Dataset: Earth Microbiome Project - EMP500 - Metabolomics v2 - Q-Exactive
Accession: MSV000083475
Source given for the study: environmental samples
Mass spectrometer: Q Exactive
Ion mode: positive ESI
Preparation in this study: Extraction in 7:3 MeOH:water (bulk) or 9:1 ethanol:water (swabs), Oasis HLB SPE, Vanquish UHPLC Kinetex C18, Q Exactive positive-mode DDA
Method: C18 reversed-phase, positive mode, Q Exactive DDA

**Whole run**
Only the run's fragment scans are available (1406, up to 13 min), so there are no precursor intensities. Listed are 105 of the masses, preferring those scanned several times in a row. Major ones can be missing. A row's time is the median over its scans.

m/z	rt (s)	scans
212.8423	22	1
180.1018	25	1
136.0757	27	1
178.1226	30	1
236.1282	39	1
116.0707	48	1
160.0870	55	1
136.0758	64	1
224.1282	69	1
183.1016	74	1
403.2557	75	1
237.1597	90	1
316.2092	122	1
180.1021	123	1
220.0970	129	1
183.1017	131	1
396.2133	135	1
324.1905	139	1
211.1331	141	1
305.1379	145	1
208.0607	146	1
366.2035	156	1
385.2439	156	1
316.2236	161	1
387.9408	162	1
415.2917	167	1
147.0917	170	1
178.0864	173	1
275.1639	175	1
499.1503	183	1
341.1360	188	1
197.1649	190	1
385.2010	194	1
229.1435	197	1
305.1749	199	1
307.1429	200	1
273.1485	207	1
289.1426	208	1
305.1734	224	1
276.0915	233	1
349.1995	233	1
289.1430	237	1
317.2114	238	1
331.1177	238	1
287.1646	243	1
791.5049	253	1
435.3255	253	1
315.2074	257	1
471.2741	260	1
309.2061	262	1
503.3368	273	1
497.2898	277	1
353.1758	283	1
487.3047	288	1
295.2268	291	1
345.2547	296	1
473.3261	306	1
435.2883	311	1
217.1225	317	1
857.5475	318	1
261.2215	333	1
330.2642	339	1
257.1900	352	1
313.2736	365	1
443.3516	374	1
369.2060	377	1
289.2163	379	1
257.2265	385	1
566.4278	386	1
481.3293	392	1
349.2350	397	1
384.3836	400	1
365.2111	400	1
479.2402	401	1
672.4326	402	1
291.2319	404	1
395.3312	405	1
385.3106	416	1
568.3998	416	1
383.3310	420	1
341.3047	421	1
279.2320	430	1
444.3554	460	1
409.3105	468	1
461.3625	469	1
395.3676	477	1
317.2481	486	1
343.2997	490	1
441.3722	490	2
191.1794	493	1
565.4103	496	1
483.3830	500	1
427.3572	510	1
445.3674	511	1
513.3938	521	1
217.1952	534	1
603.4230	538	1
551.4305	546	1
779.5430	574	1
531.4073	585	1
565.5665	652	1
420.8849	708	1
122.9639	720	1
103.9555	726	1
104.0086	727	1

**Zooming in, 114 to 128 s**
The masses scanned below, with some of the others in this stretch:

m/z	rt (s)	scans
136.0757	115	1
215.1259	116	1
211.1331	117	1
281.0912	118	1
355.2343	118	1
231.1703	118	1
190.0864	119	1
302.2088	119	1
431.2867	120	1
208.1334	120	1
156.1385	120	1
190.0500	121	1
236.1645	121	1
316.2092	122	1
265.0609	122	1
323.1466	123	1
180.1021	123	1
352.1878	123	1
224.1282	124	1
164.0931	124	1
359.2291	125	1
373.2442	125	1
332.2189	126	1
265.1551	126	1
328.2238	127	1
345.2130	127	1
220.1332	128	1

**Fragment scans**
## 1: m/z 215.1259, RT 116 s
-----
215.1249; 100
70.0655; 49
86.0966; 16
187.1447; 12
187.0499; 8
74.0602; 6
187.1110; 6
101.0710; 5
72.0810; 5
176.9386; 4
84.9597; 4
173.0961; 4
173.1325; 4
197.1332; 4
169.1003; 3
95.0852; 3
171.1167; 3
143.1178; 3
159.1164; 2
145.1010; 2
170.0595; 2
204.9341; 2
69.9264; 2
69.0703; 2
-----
Reads as inorganic or metal-containing ion. This scan alone may not settle the call.

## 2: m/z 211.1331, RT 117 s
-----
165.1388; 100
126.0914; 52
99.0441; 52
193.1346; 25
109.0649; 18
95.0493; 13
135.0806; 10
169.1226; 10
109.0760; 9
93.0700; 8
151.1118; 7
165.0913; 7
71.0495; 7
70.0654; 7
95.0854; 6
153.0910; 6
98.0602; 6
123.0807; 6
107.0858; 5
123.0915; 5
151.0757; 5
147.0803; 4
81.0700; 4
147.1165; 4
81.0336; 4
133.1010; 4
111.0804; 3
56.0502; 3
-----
Ion formula probably C12H19O3+.

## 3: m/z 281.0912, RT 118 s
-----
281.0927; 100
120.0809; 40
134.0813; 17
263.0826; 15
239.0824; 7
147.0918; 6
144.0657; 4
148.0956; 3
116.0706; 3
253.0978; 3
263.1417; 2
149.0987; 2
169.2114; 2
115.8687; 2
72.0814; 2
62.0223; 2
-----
Tentative formulas, best first: C16H13N2O3+ 0.61. If right, neutral C16H12N2O3, [M+H]+. Assuming C16H13N2O3+: fragments: 263.0826 C16H11N2O2+, 253.0978 C15H13N2O2+, 239.0824 C14H11N2O2+.

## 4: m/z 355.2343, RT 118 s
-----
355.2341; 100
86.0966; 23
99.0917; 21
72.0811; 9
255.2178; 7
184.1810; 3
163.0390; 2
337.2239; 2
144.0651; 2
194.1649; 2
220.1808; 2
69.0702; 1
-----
Likely formula C17H30N4O4 ([M+H]+, ion C17H31N4O4+).
Peak formulas, by exact mass: 69.0702 = C5H9+; 72.0811 = C4H10N+; 86.0966 = C5H12N+; 99.0917 = C5H11N2+; 144.0651 = C6H10NO3+; 163.0390 = C9H7O3+; 184.1810 = C10H22N3+ loss of C7H9NO4; 194.1649 = C11H20N3+ loss of C6H11NO4; 220.1808 = C13H22N3+ loss of C4H9NO4; 255.2178 = C13H27N4O+ loss of C4H4O3; 337.2239 = C17H29N4O3+ loss of H2O; 355.2341 = precursor

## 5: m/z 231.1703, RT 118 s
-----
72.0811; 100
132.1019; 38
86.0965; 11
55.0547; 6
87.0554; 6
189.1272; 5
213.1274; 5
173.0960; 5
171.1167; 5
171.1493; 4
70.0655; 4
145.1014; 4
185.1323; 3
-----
Likely formula C11H22N2O3 ([M+H]+, ion C11H23N2O3+).
Candidates for C11H22N2O3 [M+H]+, with the chance of each: Valylleucine, CC(C)CC(NC(=O)C(N)C(C)C)C(=O)O 0.08; ValylIsoleucine, CCC(C)C(NC(=O)C(N)C(C)C)C(=O)O 0.05; other 0.87
Peak formulas, by exact mass: 55.0547 = C4H7+ loss of C7H16N2O3; 72.0811 = C4H10N+ loss of C7H13NO3; 86.0965 = C5H12N+ loss of C6H11NO3; 87.0554 = C3H7N2O+ loss of C8H16O2; 132.1019 = C6H14NO2+ loss of C5H9NO

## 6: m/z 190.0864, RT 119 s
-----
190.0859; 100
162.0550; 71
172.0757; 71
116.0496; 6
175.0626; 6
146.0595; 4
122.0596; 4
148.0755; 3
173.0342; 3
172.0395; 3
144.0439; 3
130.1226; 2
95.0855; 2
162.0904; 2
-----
The ion is C11H12NO2+.
Peak formulas, by exact mass: 116.0496 = C8H6N+ loss of C3H6O2; 122.0596 = C7H8NO+ loss of C4H4O; 146.0595 = C9H8NO+ loss of C2H4O; 148.0755 = C9H10NO+ loss of C2H2O; 162.0550 = C9H8NO2+ loss of C2H4; 172.0757 = C11H10NO+ loss of H2O; 190.0859 = precursor

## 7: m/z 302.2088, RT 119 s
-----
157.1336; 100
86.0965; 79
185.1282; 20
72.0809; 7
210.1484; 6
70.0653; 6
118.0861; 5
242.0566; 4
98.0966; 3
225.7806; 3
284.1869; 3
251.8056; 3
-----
Tentatively Ala-Ile-Val, CCC(C)C(NC(=O)C(C)N)C(=O)NC(C(=O)O)C(C)C or a related isomer (C14H27N3O4, [M+H]+).
Peak formulas, by exact mass: 70.0653 = C4H8N+; 72.0809 = C4H10N+; 86.0965 = C5H12N+; 118.0861 = C5H12NO2+ loss of C9H16N2O2; 157.1336 = C8H17N2O+ loss of C6H11NO3; 185.1282 = C9H17N2O2+ loss of C5H11NO2; 210.1484 = C12H20NO2+ loss of C2H8N2O2

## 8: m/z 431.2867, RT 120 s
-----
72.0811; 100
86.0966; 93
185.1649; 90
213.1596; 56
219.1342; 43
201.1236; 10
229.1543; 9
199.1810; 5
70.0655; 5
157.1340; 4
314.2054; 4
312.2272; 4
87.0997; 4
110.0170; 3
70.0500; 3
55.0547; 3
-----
Likely formula C20H38N4O6 ([M+H]+, ion C20H39N4O6+). Likely class: Polypeptides.
Peak formulas, by exact mass: 70.0655 = C4H8N+; 72.0811 = C4H10N+; 86.0966 = C5H12N+; 157.1340 = C8H17N2O+; 185.1649 = C10H21N2O+; 199.1810 = C11H23N2O+; 201.1236 = C9H17N2O3+; 213.1596 = C11H21N2O2+; 219.1342 = C9H19N2O4+; 229.1543 = C11H21N2O3+; 312.2272 = C16H30N3O3+ loss of C4H9NO3

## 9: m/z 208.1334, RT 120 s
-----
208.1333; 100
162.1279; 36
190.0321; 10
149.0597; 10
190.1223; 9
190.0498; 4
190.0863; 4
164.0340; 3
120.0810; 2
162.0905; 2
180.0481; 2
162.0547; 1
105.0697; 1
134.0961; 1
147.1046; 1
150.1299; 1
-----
The ion is C12H18NO2+.
Peak formulas, by exact mass: 105.0697 = C8H9+ loss of C4H9NO2; 120.0810 = C8H10N+ loss of C4H8O2; 149.0597 = C9H9O2+ loss of C3H9N; 162.0905 = C10H12NO+ loss of C2H6O; 162.1279 = C11H16N+ loss of CH2O2; 190.1223 = C12H16NO+ loss of H2O; 208.1333 = precursor

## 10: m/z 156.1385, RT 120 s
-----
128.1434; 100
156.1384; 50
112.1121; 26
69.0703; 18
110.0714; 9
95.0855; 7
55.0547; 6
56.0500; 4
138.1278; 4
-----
The ion is C9H18NO+.
Peak formulas, by exact mass: 55.0547 = C4H7+ loss of C5H11NO; 69.0703 = C5H9+ loss of C4H9NO; 95.0855 = C7H11+ loss of C2H7NO; 112.1121 = C7H14N+ loss of C2H4O; 128.1434 = C8H18N+ loss of CO; 156.1384 = precursor

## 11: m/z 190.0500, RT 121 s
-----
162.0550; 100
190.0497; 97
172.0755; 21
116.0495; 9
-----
[M+H]+ of C10H7NO3; best candidate, uncertain: Kynurenic acid, O=C(O)c1cc(=O)c2ccccc2[nH]1.
Candidates for C10H7NO3 [M+H]+, with the chance of each: Kynurenic acid, O=C(O)c1cc(=O)c2ccccc2[nH]1 0.51; 8-hydroxy-2-quinolinecarboxylic acid, O=C(O)c1ccc2cccc(O)c2n1 0.07; other 0.42
Peak formulas, by exact mass: 116.0495 = C8H6N+ loss of C2H2O3; 162.0550 = C9H8NO2+ loss of CO; 190.0497 = precursor

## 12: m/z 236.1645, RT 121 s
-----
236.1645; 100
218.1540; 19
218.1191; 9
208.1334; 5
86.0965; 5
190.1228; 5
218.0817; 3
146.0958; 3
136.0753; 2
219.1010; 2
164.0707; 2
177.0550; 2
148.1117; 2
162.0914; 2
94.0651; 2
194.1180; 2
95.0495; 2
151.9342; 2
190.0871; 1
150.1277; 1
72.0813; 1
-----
Likely formula C14H21NO2 ([M+H]+, ion C14H22NO2+).
Peak formulas, by exact mass: 72.0813 = C4H10N+ loss of C10H12O2; 86.0965 = C5H12N+ loss of C9H10O2; 94.0651 = C6H8N+ loss of C8H14O2; 95.0495 = C6H7O+ loss of C8H15NO; 136.0753 = C8H10NO+ loss of C6H12O; 146.0958 = C10H12N+ loss of C4H10O2; 148.1117 = C10H14N+ loss of C4H8O2; 150.1277 = C10H16N+ loss of C4H6O2; 162.0914 = C10H12NO+ loss of C4H10O; 164.0707 = C9H10NO2+ loss of C5H12; 190.1228 = C12H16NO+ loss of C2H6O; 194.1180 = C11H16NO2+ loss of C3H6; 208.1334 = C12H18NO2+ loss of C2H4; 218.1540 = C14H20NO+ loss of H2O; 236.1645 = precursor

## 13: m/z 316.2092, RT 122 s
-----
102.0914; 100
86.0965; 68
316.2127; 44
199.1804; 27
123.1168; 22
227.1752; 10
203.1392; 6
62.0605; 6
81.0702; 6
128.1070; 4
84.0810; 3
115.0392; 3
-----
Small ions: 102.0914 C5H12NO+, 86.0965 C5H12N+, 81.0702 C6H9+, 62.0605 C2H8NO+. Commonly read as 86.0965 (leucine or isoleucine immonium), though other structures fit.

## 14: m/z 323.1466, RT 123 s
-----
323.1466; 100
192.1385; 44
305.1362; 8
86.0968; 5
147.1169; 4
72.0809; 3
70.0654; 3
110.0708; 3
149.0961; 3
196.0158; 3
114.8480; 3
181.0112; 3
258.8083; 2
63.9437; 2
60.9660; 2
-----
Neutral losses: H2O to 305.1362. Tentative formulas, best first: C13H19N6O4+ 0.73. If right, neutral C13H18N6O4, [M+H]+. Assuming C13H19N6O4+: assigned product ions: 305.1362 C13H17N6O3+, 110.0708 C5H8N3+, 86.0968 C5H12N+, 72.0809 C4H10N+, 70.0654 C4H8N+.

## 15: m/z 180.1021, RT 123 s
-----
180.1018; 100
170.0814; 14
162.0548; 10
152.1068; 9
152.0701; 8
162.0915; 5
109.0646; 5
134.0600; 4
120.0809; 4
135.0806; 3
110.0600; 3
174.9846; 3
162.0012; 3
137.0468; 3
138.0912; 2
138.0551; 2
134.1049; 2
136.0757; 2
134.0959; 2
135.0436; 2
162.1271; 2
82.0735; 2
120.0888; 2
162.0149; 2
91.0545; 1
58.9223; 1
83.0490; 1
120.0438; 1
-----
Likely formula C10H13NO2 ([M+H]+, ion C10H14NO2+).
Candidates for C10H13NO2 [M+H]+, with the chance of each: phenacetin, CCOc1ccc(NC(C)=O)cc1 0.22; 4-hydroxy-6-methyl-5,6,7,8-tetrahydro-1H-quinolin-2-one, CC1CCc2[nH]c(=O)cc(O)c2C1 0.05; other 0.73
Peak formulas, by exact mass: 83.0490 = C5H7O+ loss of C5H7NO; 91.0545 = C7H7+ loss of C3H7NO2; 109.0646 = C7H9O+ loss of C3H5NO; 110.0600 = C6H8NO+ loss of C4H6O; 120.0438 = C7H6NO+ loss of C3H8O; 120.0809 = C8H10N+ loss of C2H4O2; 134.0600 = C8H8NO+ loss of C2H6O; 134.0959 = C9H12N+ loss of CH2O2; 135.0436 = C8H7O2+ loss of C2H7N; 135.0806 = C9H11O+ loss of CH3NO; 136.0757 = C8H10NO+ loss of C2H4O; 137.0468 = C7H7NO2+•; 138.0551 = C7H8NO2+ loss of C3H6; 138.0912 = C8H12NO+ loss of C2H2O; 152.0701 = C8H10NO2+ loss of C2H4; 152.1068 = C9H14NO+ loss of CO; 162.0915 = C10H12NO+ loss of H2O; 180.1018 = precursor

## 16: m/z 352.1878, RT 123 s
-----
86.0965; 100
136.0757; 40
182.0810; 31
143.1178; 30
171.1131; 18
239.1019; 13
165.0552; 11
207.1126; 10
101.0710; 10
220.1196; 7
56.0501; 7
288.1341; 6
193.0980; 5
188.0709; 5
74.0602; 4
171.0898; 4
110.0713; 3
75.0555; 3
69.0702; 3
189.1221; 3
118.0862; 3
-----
Tentatively Ile-Gly-Tyr, CCC(C)C(N)C(=O)NCC(=O)NC(Cc1ccc(O)cc1)C(=O)O or a related isomer (C17H25N3O5, [M+H]+).
Candidates for C17H25N3O5 [M+H]+, with the chance of each: Ile-Gly-Tyr, CCC(C)C(N)C(=O)NCC(=O)NC(Cc1ccc(O)cc1)C(=O)O 0.41; Gly-Leu-Tyr, CC(C)CC(NC(=O)CN)C(=O)NC(Cc1ccc(O)cc1)C(=O)O 0.04; other 0.55
Peak formulas, by exact mass: 56.0501 = C3H6N+; 86.0965 = C5H12N+; 101.0710 = C4H9N2O+; 136.0757 = C8H10NO+; 143.1178 = C7H15N2O+; 165.0552 = C9H9O3+ loss of C8H17N3O2; 171.1131 = C8H15N2O2+ loss of C9H11NO3; 182.0810 = C9H12NO3+ loss of C8H14N2O2; 188.0709 = C11H10NO2+ loss of C6H16N2O3; 193.0980 = C10H13N2O2+ loss of C7H13NO3; 207.1126 = C11H15N2O2+ loss of C6H11NO3; 239.1019 = C11H15N2O4+ loss of C6H11NO; 288.1341 = C15H18N3O3+

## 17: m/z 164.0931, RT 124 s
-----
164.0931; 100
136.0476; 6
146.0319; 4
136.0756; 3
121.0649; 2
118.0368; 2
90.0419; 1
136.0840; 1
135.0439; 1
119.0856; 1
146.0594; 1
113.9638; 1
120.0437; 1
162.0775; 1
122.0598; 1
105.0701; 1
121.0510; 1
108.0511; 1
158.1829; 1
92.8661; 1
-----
Ion formula probably C7H10N5+.

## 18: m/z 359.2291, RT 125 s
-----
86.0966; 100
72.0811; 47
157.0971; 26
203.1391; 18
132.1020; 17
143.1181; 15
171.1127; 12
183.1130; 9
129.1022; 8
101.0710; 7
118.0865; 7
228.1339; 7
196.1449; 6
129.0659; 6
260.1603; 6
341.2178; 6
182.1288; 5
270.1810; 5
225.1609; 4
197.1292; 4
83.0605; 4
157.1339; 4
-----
Tentatively Gln-Val-Leu, CC(C)CC(NC(=O)C(NC(=O)C(N)CCC(N)=O)C(C)C)C(=O)O or a related isomer (C16H30N4O5, [M+H]+).
Candidates for C16H30N4O5 [M+H]+, with the chance of each: Gln-Val-Leu, CC(C)CC(NC(=O)C(NC(=O)C(N)CCC(N)=O)C(C)C)C(=O)O 0.11; Gln-Val-Ile, CCC(C)C(NC(=O)C(NC(=O)C(N)CCC(N)=O)C(C)C)C(=O)O 0.10; Gln-Leu-Val, CC(C)CC(NC(=O)C(N)CCC(N)=O)C(=O)NC(C(=O)O)C(C)C 0.05; other 0.74
Peak formulas, by exact mass: 72.0811 = C4H10N+; 86.0966 = C5H12N+; 101.0710 = C4H9N2O+; 118.0865 = C5H12NO2+; 129.0659 = C5H9N2O2+; 129.1022 = C6H13N2O+; 132.1020 = C6H14NO2+; 143.1181 = C7H15N2O+; 157.0971 = C7H13N2O2+; 171.1127 = C8H15N2O2+ loss of C8H16N2O3; 182.1288 = C9H16N3O+ loss of C7H15NO4; 183.1130 = C9H15N2O2+ loss of C7H16N2O3; 196.1449 = C10H18N3O+ loss of C6H13NO4; 203.1391 = C9H19N2O3+ loss of C7H12N2O2; 228.1339 = C10H18N3O3+ loss of C6H13NO2; 260.1603 = C11H22N3O4+ loss of C5H9NO; 270.1810 = C13H24N3O3+ loss of C3H7NO2; 341.2178 = C16H29N4O4+ loss of H2O

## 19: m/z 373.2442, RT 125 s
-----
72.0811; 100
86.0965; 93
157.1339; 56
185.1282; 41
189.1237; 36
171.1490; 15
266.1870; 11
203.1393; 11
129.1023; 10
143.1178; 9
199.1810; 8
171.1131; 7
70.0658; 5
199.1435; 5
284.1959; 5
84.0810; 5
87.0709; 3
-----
Tentatively CCC(C)C(NC(=O)C(C)NC(=O)C(N)C(C)C)C(=O)NC(C)C(=O)O or a related isomer (C17H32N4O5, [M+H]+). Likely class: Polypeptides.
Peak formulas, by exact mass: 70.0658 = C4H8N+; 72.0811 = C4H10N+; 84.0810 = C5H10N+; 86.0965 = C5H12N+; 129.1023 = C6H13N2O+; 143.1178 = C7H15N2O+; 157.1339 = C8H17N2O+; 171.1131 = C8H15N2O2+; 171.1490 = C9H19N2O+; 185.1282 = C9H17N2O2+ loss of C8H16N2O3; 189.1237 = C8H17N2O3+ loss of C9H16N2O2; 199.1435 = C10H19N2O2+ loss of C7H14N2O3; 199.1810 = C11H23N2O+ loss of C6H10N2O4; 203.1393 = C9H19N2O3+ loss of C8H14N2O2; 266.1870 = C14H24N3O2+ loss of C3H9NO3

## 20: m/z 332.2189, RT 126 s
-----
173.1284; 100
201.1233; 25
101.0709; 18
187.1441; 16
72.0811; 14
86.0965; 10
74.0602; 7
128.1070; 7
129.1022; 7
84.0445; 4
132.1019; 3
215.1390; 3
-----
Likely formula C15H29N3O5 ([M+H]+, ion C15H30N3O5+).
Candidates for C15H29N3O5 [M+H]+, with the chance of each: Thr-Val-Leu, CC(C)CC(NC(=O)C(NC(=O)C(N)C(C)O)C(C)C)C(=O)O 0.20; Thr-Val-Ile, CCC(C)C(NC(=O)C(NC(=O)C(N)C(C)O)C(C)C)C(=O)O 0.14; other 0.66
Peak formulas, by exact mass: 72.0811 = C4H10N+; 74.0602 = C3H8NO+; 86.0965 = C5H12N+; 101.0709 = C4H9N2O+; 128.1070 = C7H14NO+; 129.1022 = C6H13N2O+; 187.1441 = C9H19N2O2+ loss of C6H11NO3; 201.1233 = C9H17N2O3+ loss of C6H13NO2

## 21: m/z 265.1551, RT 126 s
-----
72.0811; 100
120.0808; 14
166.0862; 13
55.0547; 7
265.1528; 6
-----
[M+H]+ of C14H20N2O3; probably Valylphenylalanine, CC(C)C(N)C(=O)NC(Cc1ccccc1)C(=O)O or a near isomer. Likely class: Carboxylic acids and derivatives.
Peak formulas, by exact mass: 55.0547 = C4H7+; 72.0811 = C4H10N+ loss of C10H11NO3; 120.0808 = C8H10N+ loss of C6H11NO3; 166.0862 = C9H12NO2+ loss of C5H9NO; 265.1528 = precursor

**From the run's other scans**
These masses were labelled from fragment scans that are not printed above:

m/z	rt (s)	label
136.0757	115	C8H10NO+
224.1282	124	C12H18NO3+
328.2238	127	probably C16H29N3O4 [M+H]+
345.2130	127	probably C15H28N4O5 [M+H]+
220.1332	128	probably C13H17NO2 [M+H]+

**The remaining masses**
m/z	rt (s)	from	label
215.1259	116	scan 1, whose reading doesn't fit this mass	unlabelled
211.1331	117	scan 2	tentatively C12H19O3+
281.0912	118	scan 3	unlabelled
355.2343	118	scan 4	probably C17H30N4O4 [M+H]+
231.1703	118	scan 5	probably C11H22N2O3 [M+H]+
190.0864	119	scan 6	C11H12NO2+
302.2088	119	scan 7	tentatively Ala-Ile-Val or an isomer, C14H27N3O4 [M+H]+
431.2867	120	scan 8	probably C20H38N4O6 [M+H]+
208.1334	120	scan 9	C12H18NO2+
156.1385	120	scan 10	C9H18NO+
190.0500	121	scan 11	tentatively Kynurenic acid, C10H7NO3 [M+H]+
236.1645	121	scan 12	probably C14H21NO2 [M+H]+
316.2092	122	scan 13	unlabelled
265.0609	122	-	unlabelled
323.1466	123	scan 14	unlabelled
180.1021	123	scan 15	probably C10H13NO2 [M+H]+
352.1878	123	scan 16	tentatively Ile-Gly-Tyr or an isomer, C17H25N3O5 [M+H]+
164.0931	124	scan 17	tentatively C7H10N5+
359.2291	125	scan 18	tentatively Gln-Val-Leu or an isomer, C16H30N4O5 [M+H]+
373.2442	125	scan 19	tentatively CCC(C)C(NC(=O)C(C)NC(=O)C(N)C(C)C)C(=O)NC(C)C(=O)O or an isomer, C17H32N4O5 [M+H]+
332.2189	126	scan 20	probably C15H29N3O5 [M+H]+
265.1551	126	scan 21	likely Valylphenylalanine or an isomer, C14H20N2O3 [M+H]+